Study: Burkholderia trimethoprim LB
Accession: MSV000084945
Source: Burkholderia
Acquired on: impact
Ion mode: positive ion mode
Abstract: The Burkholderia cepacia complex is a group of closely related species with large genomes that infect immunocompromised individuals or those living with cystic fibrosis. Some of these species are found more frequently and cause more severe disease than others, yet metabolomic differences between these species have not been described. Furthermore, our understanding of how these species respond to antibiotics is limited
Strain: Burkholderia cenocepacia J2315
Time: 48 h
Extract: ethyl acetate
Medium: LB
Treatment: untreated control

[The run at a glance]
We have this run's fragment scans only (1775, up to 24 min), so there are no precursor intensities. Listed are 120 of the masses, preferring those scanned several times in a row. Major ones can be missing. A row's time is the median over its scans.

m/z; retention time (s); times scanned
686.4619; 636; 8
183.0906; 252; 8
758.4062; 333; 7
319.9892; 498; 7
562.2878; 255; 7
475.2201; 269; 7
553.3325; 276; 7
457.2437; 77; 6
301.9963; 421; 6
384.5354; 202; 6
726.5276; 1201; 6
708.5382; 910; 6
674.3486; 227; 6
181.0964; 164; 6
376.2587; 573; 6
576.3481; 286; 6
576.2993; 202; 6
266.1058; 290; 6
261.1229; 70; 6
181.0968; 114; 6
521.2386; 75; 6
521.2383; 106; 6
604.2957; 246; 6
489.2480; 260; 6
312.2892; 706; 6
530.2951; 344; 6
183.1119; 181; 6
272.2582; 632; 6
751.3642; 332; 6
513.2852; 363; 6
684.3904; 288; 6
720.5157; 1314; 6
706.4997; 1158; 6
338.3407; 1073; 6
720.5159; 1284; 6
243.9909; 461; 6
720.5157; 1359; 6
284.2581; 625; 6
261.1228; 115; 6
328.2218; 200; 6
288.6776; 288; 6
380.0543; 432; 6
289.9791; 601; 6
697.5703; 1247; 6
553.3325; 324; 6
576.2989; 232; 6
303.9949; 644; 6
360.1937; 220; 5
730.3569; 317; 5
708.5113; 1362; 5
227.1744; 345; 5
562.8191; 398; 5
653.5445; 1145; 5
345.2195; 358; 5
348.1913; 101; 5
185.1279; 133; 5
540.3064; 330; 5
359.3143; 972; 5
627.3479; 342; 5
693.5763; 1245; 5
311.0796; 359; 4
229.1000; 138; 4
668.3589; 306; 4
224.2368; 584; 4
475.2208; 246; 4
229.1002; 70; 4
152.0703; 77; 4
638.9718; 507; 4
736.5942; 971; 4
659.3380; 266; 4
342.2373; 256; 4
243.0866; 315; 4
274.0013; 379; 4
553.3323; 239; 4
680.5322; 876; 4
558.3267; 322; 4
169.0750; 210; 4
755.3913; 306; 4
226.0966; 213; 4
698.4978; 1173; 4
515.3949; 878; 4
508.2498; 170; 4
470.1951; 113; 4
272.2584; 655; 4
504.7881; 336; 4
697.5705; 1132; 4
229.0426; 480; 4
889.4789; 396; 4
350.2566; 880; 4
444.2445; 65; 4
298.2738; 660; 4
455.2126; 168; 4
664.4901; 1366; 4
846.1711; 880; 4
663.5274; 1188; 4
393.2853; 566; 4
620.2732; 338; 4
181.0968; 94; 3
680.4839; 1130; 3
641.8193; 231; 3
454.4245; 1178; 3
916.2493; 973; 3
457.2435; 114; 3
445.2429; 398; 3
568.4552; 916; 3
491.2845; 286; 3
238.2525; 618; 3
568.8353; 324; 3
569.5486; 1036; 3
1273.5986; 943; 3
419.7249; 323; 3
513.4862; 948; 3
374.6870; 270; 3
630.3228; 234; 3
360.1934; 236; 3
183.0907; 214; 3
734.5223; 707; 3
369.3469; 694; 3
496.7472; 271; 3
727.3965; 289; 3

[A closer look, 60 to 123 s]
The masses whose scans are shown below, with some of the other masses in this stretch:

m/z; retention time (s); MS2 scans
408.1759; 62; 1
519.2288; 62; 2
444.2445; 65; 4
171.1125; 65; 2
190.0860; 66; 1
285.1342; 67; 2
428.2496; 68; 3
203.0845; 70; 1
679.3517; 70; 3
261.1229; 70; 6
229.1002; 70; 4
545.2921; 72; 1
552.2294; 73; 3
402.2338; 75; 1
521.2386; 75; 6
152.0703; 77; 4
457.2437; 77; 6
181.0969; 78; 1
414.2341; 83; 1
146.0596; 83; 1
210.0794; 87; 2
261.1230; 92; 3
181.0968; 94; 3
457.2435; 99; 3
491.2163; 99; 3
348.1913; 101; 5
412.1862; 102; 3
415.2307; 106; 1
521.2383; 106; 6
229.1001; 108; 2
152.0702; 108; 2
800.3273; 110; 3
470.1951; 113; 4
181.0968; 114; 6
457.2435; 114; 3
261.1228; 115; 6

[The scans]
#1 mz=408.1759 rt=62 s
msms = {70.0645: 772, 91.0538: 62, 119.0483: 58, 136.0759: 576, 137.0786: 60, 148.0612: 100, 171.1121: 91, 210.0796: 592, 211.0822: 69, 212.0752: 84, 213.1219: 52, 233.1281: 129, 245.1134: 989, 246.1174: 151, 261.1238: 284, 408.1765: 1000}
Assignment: Likely Tyr-Pro-Glu, NC(Cc1ccc(O)cc1)C(=O)N1CCCC1C(=O)NC(CCC(=O)O)C(=O)O or a close isomer (C19H25N3O7, [M+H]+).
Peak assignments: 408.1765: C19H26N3O7+ (precursor); 261.1238: C14H17N2O3+; 245.1134: C10H17N2O5+; 233.1281: C13H17N2O2+; 213.1219: C10H17N2O3+; 212.0752: C6H14NO7+; 171.1121: C8H15N2O2+; 136.0759: C8H10NO+; 119.0483: C8H7O+; 91.0538: C7H7+; 70.0645: C4H8N+

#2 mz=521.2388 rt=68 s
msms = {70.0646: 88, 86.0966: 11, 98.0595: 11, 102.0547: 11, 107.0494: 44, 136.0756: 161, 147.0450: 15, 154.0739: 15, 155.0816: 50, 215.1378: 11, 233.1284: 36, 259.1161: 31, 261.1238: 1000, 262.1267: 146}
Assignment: Composition C28H33N4O6+; not identified further. Likely class: Carboxylic acids and derivatives.
Peak assignments: 261.1238: C14H17N2O3+; 155.0816: C7H11N2O2+; 136.0756: C8H10NO+; 107.0494: C7H7O+; 70.0646: C4H8N+

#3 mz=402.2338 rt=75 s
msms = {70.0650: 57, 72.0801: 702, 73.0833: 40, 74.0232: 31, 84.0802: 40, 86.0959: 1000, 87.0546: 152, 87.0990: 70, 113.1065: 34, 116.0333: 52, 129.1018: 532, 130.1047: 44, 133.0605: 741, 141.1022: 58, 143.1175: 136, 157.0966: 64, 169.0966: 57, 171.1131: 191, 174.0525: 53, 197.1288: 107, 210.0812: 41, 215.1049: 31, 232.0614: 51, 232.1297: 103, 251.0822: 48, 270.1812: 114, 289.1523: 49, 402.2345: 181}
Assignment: Ion C17H32N5O6+, likely [M+H]+ of C17H31N5O6; structure open.
Possible structures for C17H31N5O6 [M+H]+ (probability): 10% CCC(C)C(N)C(=O)NCC(=O)NC(C(=O)NC(CC(N)=O)C(=O)O)C(C)C (in silico); 6% CC(C)CC(N)C(=O)NCC(=O)NC(C(=O)NC(CC(N)=O)C(=O)O)C(C)C (in silico); 84% other
Peak assignments: 402.2345: C17H32N5O6+ (precursor); 270.1812: C13H24N3O3+; 197.1288: C10H17N2O2+; 171.1131: C8H15N2O2+; 169.0966: C8H13N2O2+; 157.0966: C7H13N2O2+; 143.1175: C7H15N2O+; 141.1022: C7H13N2O+; 133.0605: C4H9N2O3+; 129.1018: C6H13N2O+; 116.0333: C4H6NO3+; 87.0546: C3H7N2O+; 86.0959: C5H12N+; 84.0802: C5H10N+; 72.0801: C4H10N+; 70.0650: C4H8N+

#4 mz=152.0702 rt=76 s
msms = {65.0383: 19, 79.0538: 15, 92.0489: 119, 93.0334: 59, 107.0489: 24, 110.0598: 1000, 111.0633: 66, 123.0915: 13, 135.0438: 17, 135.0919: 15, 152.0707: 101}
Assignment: Composition C8H10NO2+; not identified further.
Peak assignments: 152.0707: C8H10NO2+ (precursor); 110.0598: C6H8NO+ (C2H2O lost); 93.0334: C6H5O+ (C2H5NO lost); 92.0489: C6H6N+ (C2H4O2 lost)

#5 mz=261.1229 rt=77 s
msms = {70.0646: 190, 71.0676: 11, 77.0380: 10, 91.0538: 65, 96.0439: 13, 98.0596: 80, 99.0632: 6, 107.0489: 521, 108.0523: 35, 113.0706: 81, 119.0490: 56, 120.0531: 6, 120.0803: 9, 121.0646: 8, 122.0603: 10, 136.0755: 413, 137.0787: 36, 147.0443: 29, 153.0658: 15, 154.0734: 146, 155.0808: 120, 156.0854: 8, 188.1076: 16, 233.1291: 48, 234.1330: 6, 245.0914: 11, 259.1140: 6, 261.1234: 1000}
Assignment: [M+H]+ of cyclo(tyrosyl-prolyl) (C14H16N2O3); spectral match. O=C1C(Cc2ccc(O)cc2)N=C(O)C2CCCN12 Isomers are not excluded.
Peak assignments: 261.1234: C14H17N2O3+ (precursor); 233.1291: C13H17N2O2+ (CO lost); 188.1076: C12H14NO+ (C2H3NO2 lost); 155.0808: C7H11N2O2+; 154.0734: C7H10N2O2+•; 153.0658: C7H9N2O2+; 147.0443: C9H7O2+; 136.0755: C8H10NO+ tyrosine immonium; 119.0490: C8H7O+; 113.0706: C5H9N2O+; 107.0489: C7H7O+ hydroxybenzyl; 98.0596: C5H8NO+; 91.0538: C7H7+ benzyl/tropylium; 70.0646: C4H8N+ pyrrolinium (proline/pyrrolidine immonium)

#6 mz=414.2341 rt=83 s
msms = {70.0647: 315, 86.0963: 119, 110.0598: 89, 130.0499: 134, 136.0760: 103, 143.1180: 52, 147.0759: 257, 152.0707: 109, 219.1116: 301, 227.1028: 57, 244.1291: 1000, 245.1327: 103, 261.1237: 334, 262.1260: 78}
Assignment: Ion C18H32N5O6+, likely [M+H]+ of C18H31N5O6; structure open.
Possible structures for C18H31N5O6 [M+H]+ (probability): 6% CC(C)CC(NC(=O)CN)C(=O)N1CCCC1C(=O)NC(CCC(N)=O)C(=O)O (in silico); 5% CCC(C)C(NC(=O)CN)C(=O)N1CCCC1C(=O)NC(CCC(N)=O)C(=O)O (in silico); 89% other
Peak assignments: 244.1291: C10H18N3O4+; 227.1028: C10H15N2O4+; 219.1116: C12H15N2O2+; 152.0707: C8H10NO2+; 147.0759: C5H11N2O3+; 143.1180: C7H15N2O+; 136.0760: C8H10NO+; 130.0499: C5H8NO3+; 110.0598: C6H8NO+; 86.0963: C5H12N+; 70.0647: C4H8N+

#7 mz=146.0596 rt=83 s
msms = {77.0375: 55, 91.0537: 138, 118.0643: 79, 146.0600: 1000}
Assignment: Composition C9H8NO+; not identified further.
Peak assignments: 146.0600: C9H8NO+ (precursor); 118.0643: C8H8N+ (CO lost); 91.0537: C7H7+ (C2HNO lost); 77.0375: C6H5+ (C3H3NO lost)

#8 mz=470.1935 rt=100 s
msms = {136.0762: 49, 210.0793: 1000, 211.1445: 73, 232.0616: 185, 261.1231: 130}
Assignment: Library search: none. Formula candidates: C21H32N3O7S+ 0.09.

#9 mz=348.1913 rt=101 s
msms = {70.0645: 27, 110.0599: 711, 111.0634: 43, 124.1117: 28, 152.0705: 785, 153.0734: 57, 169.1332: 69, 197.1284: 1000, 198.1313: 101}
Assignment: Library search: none. Formula candidates: C18H26N3O4+ 0.36. Low-mass fragments fit 152.0705 C8H10NO2+.

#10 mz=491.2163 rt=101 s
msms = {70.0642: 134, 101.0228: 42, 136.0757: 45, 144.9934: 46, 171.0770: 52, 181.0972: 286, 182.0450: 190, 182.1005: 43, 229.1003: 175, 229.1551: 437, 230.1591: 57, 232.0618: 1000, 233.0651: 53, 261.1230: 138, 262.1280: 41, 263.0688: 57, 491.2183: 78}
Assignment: Tentative composition C20H35N4O8S+. The call may need more than this one scan.
Peak assignments: 491.2183: C20H35N4O8S+ (precursor); 261.1230: C14H17N2O3+; 229.1551: C11H21N2O3+; 182.0450: C8H8NO4+; 181.0972: C9H13N2O2+; 136.0757: C8H10NO+; 101.0228: C4H5O3+; 70.0642: C4H8N+

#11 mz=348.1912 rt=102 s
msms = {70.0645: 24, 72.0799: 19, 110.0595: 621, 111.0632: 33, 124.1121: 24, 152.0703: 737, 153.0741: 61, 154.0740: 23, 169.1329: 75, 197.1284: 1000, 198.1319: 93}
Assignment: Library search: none. Formula candidates: C18H26N3O4+ 0.59. Top candidate: [M+H]+ of C18H25N3O4. If C18H26N3O4+: fragment formulas: 197.1284 C10H17N2O2+, 169.1329 C9H17N2O+, 152.0703 C8H10NO2+, 110.0595 C6H8NO+.

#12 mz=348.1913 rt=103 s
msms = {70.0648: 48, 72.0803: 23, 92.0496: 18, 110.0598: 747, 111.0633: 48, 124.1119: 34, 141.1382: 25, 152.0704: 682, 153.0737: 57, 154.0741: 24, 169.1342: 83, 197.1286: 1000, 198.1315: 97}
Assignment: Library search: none. Formula candidates: C18H26N3O4+ 0.46.

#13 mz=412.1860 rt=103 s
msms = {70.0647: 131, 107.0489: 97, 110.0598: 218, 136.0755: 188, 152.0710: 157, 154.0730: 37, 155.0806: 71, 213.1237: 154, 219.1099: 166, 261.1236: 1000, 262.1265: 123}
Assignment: Ion C22H26N3O5+, likely [M+H]+ of C22H25N3O5; structure open.
Peak assignments: 261.1236: C14H17N2O3+; 213.1237: C10H17N2O3+; 155.0806: C7H11N2O2+; 152.0710: C8H10NO2+; 136.0755: C8H10NO+; 110.0598: C6H8NO+; 107.0489: C7H7O+; 70.0647: C4H8N+

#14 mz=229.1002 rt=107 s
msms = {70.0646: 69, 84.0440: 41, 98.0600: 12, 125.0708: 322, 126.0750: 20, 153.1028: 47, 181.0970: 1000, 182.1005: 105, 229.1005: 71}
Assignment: Tentatively cyclo(methionylpropyl), CSCCC1NC(=O)C2CCCN2C1=O or a related isomer (C10H16N2O2S, [M+H]+).
Peak assignments: 229.1005: C10H17N2O2S+ (precursor); 181.0970: C9H13N2O2+ (CH4S lost); 153.1028: C8H13N2O+ (C2H4OS lost); 125.0708: C6H9N2O+; 84.0440: C4H6NO+; 70.0646: C4H8N+

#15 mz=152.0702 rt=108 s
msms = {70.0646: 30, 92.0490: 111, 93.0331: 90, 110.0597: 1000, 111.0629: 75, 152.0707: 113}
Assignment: Ion C8H10NO2+, likely [M+H]+ of C8H9NO2; structure open.
Possible structures for C8H9NO2 [M+H]+ (probability): 43% Acetaminophen, CC(=O)Nc1ccc(O)cc1; 18% 2-Acetamidophenol, CC(=O)Nc1ccccc1O; 39% other
Peak assignments: 152.0707: C8H10NO2+ (precursor); 110.0597: C6H8NO+ (C2H2O lost); 93.0331: C6H5O+ (C2H5NO lost); 92.0490: C6H6N+ (C2H4O2 lost)

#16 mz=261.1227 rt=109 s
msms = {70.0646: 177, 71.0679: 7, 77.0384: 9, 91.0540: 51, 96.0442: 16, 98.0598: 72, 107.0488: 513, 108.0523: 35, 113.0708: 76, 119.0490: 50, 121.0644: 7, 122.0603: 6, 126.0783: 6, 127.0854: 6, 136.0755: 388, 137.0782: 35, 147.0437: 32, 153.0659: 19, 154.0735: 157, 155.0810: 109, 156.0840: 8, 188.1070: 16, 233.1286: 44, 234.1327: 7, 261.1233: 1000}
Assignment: [M+H]+, C14H16N2O3, O=C1C(Cc2ccc(O)cc2)N=C(O)C2CCCN12, cyclo(tyrosyl-prolyl) [level 2] A positional isomer or stereoisomer could give the same spectrum.
Peak assignments: 261.1233: C14H17N2O3+ (precursor); 233.1286: C13H17N2O2+ (CO lost); 188.1070: C12H14NO+ (C2H3NO2 lost); 155.0810: C7H11N2O2+; 154.0735: C7H10N2O2+•; 153.0659: C7H9N2O2+; 147.0437: C9H7O2+; 136.0755: C8H10NO+ tyrosine immonium; 127.0854: C6H11N2O+; 119.0490: C8H7O+; 113.0708: C5H9N2O+; 107.0488: C7H7O+ hydroxybenzyl; 98.0598: C5H8NO+; 91.0540: C7H7+ benzyl/tropylium; 70.0646: C4H8N+ pyrrolinium (proline/pyrrolidine immonium)

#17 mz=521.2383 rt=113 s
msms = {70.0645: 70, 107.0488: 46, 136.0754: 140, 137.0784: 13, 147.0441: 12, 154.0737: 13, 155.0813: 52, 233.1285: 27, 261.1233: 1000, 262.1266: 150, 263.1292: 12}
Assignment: Composition C28H33N4O6+; not identified further.
Peak assignments: 261.1233: C14H17N2O3+; 155.0813: C7H11N2O2+; 136.0754: C8H10NO+; 107.0488: C7H7O+; 70.0645: C4H8N+

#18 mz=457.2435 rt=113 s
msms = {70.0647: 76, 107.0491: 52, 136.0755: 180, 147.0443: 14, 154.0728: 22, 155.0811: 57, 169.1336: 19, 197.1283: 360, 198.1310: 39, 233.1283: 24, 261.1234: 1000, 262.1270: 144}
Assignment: Tentatively Mabetailiamide, CC(C)C1NC(=O)C2CCCN2C(=O)C(Cc2ccc(O)cc2)NC(=O)C2CCCN2C1=O or a related isomer (C24H32N4O5, [M+H]+).
Peak assignments: 261.1234: C14H17N2O3+; 197.1283: C10H17N2O2+; 155.0811: C7H11N2O2+; 136.0755: C8H10NO+; 107.0491: C7H7O+; 70.0647: C4H8N+

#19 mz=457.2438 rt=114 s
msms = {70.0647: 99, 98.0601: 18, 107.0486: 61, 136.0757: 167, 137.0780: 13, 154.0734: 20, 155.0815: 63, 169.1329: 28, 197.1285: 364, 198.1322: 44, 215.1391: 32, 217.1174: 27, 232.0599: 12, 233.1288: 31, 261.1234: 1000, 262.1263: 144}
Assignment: Tentatively Mabetailiamide, CC(C)C1NC(=O)C2CCCN2C(=O)C(Cc2ccc(O)cc2)NC(=O)C2CCCN2C1=O or a related isomer (C24H32N4O5, [M+H]+). Likely class: Carboxylic acids and derivatives.
Peak assignments: 261.1234: C14H17N2O3+; 197.1285: C10H17N2O2+; 155.0815: C7H11N2O2+; 136.0757: C8H10NO+; 107.0486: C7H7O+; 70.0647: C4H8N+

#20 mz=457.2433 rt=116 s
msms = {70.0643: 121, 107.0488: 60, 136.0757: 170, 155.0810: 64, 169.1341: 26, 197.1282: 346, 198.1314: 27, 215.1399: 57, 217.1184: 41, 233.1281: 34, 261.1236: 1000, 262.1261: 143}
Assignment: Tentatively Mabetailiamide, CC(C)C1NC(=O)C2CCCN2C(=O)C(Cc2ccc(O)cc2)NC(=O)C2CCCN2C1=O or a related isomer (C24H32N4O5, [M+H]+).
Peak assignments: 261.1236: C14H17N2O3+; 217.1184: C9H17N2O4+; 197.1282: C10H17N2O2+; 155.0810: C7H11N2O2+; 136.0757: C8H10NO+; 107.0488: C7H7O+; 70.0643: C4H8N+

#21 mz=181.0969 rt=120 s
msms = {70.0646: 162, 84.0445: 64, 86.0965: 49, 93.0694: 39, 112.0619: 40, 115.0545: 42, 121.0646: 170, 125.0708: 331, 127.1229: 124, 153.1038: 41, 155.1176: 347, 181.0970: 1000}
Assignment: Composition C9H13N2O2+; not identified further.
Peak assignments: 181.0970: C9H13N2O2+ (precursor); 125.0708: C6H9N2O+ (C3H4O lost); 121.0646: C8H9O+ (CH4N2O lost); 93.0694: C7H9+ (C2H4N2O2 lost); 84.0445: C4H6NO+ (C5H7NO lost); 70.0646: C4H8N+

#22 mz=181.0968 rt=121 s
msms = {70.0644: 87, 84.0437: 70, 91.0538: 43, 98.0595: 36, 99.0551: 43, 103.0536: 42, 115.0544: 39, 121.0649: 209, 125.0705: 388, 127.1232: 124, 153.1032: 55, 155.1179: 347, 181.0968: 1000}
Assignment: Composition C9H13N2O2+; not identified further.
Peak assignments: 181.0968: C9H13N2O2+ (precursor); 125.0705: C6H9N2O+ (C3H4O lost); 121.0649: C8H9O+ (CH4N2O lost); 103.0536: C8H7+ (CH6N2O2 lost); 99.0551: C4H7N2O+ (C5H6O lost); 98.0595: C5H8NO+ (C4H5NO lost); 91.0538: C7H7+ (C2H6N2O2 lost); 84.0437: C4H6NO+ (C5H7NO lost); 70.0644: C4H8N+

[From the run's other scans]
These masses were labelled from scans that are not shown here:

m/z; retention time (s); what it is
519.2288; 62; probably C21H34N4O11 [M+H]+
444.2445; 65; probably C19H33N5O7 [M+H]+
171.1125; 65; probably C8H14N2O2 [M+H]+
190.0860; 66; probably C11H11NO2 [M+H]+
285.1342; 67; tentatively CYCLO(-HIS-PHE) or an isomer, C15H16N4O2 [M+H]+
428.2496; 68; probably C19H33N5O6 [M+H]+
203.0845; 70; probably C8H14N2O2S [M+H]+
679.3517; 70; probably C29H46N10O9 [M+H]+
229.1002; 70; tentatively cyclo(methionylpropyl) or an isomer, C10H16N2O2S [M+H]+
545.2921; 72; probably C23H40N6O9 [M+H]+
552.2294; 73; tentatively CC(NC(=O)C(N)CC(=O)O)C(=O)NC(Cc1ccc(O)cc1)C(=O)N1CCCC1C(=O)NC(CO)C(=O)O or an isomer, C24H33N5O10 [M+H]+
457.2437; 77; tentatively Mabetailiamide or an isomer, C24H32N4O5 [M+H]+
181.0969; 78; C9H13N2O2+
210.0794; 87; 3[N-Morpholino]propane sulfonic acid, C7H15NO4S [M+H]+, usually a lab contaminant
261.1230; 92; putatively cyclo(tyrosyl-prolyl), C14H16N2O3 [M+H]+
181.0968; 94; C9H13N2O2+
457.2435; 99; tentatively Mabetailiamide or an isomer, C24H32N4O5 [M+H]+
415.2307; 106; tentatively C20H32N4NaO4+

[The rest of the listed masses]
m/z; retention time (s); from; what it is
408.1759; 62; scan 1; likely Tyr-Pro-Glu or an isomer, C19H25N3O7 [M+H]+
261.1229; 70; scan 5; putatively cyclo(tyrosyl-prolyl), C14H16N2O3 [M+H]+
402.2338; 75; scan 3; probably C17H31N5O6 [M+H]+
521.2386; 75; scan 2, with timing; probably [2M+H]+ of the molecule that gives 261.1229 (putatively cyclo(tyrosyl-prolyl))
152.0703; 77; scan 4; C8H10NO2+
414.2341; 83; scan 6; probably C18H31N5O6 [M+H]+
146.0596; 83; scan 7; C9H8NO+
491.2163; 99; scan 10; tentatively C20H35N4O8S+
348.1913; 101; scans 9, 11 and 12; unassigned
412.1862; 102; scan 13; probably C22H25N3O5 [M+H]+
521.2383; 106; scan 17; C28H33N4O6+
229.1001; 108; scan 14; tentatively cyclo(methionylpropyl) or an isomer, C10H16N2O2S [M+H]+
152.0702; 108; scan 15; probably C8H9NO2 [M+H]+
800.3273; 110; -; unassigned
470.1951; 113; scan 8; unassigned
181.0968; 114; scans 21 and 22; C9H13N2O2+
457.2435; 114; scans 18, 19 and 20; tentatively Mabetailiamide or an isomer, C24H32N4O5 [M+H]+
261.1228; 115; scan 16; putatively cyclo(tyrosyl-prolyl), C14H16N2O3 [M+H]+

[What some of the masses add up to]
- At 70 s, 2 masses probably come from one molecule, putatively cyclo(tyrosyl-prolyl) (C14H16N2O3): 261.1229 [M+H]+ and 521.2386 [2M+H]+.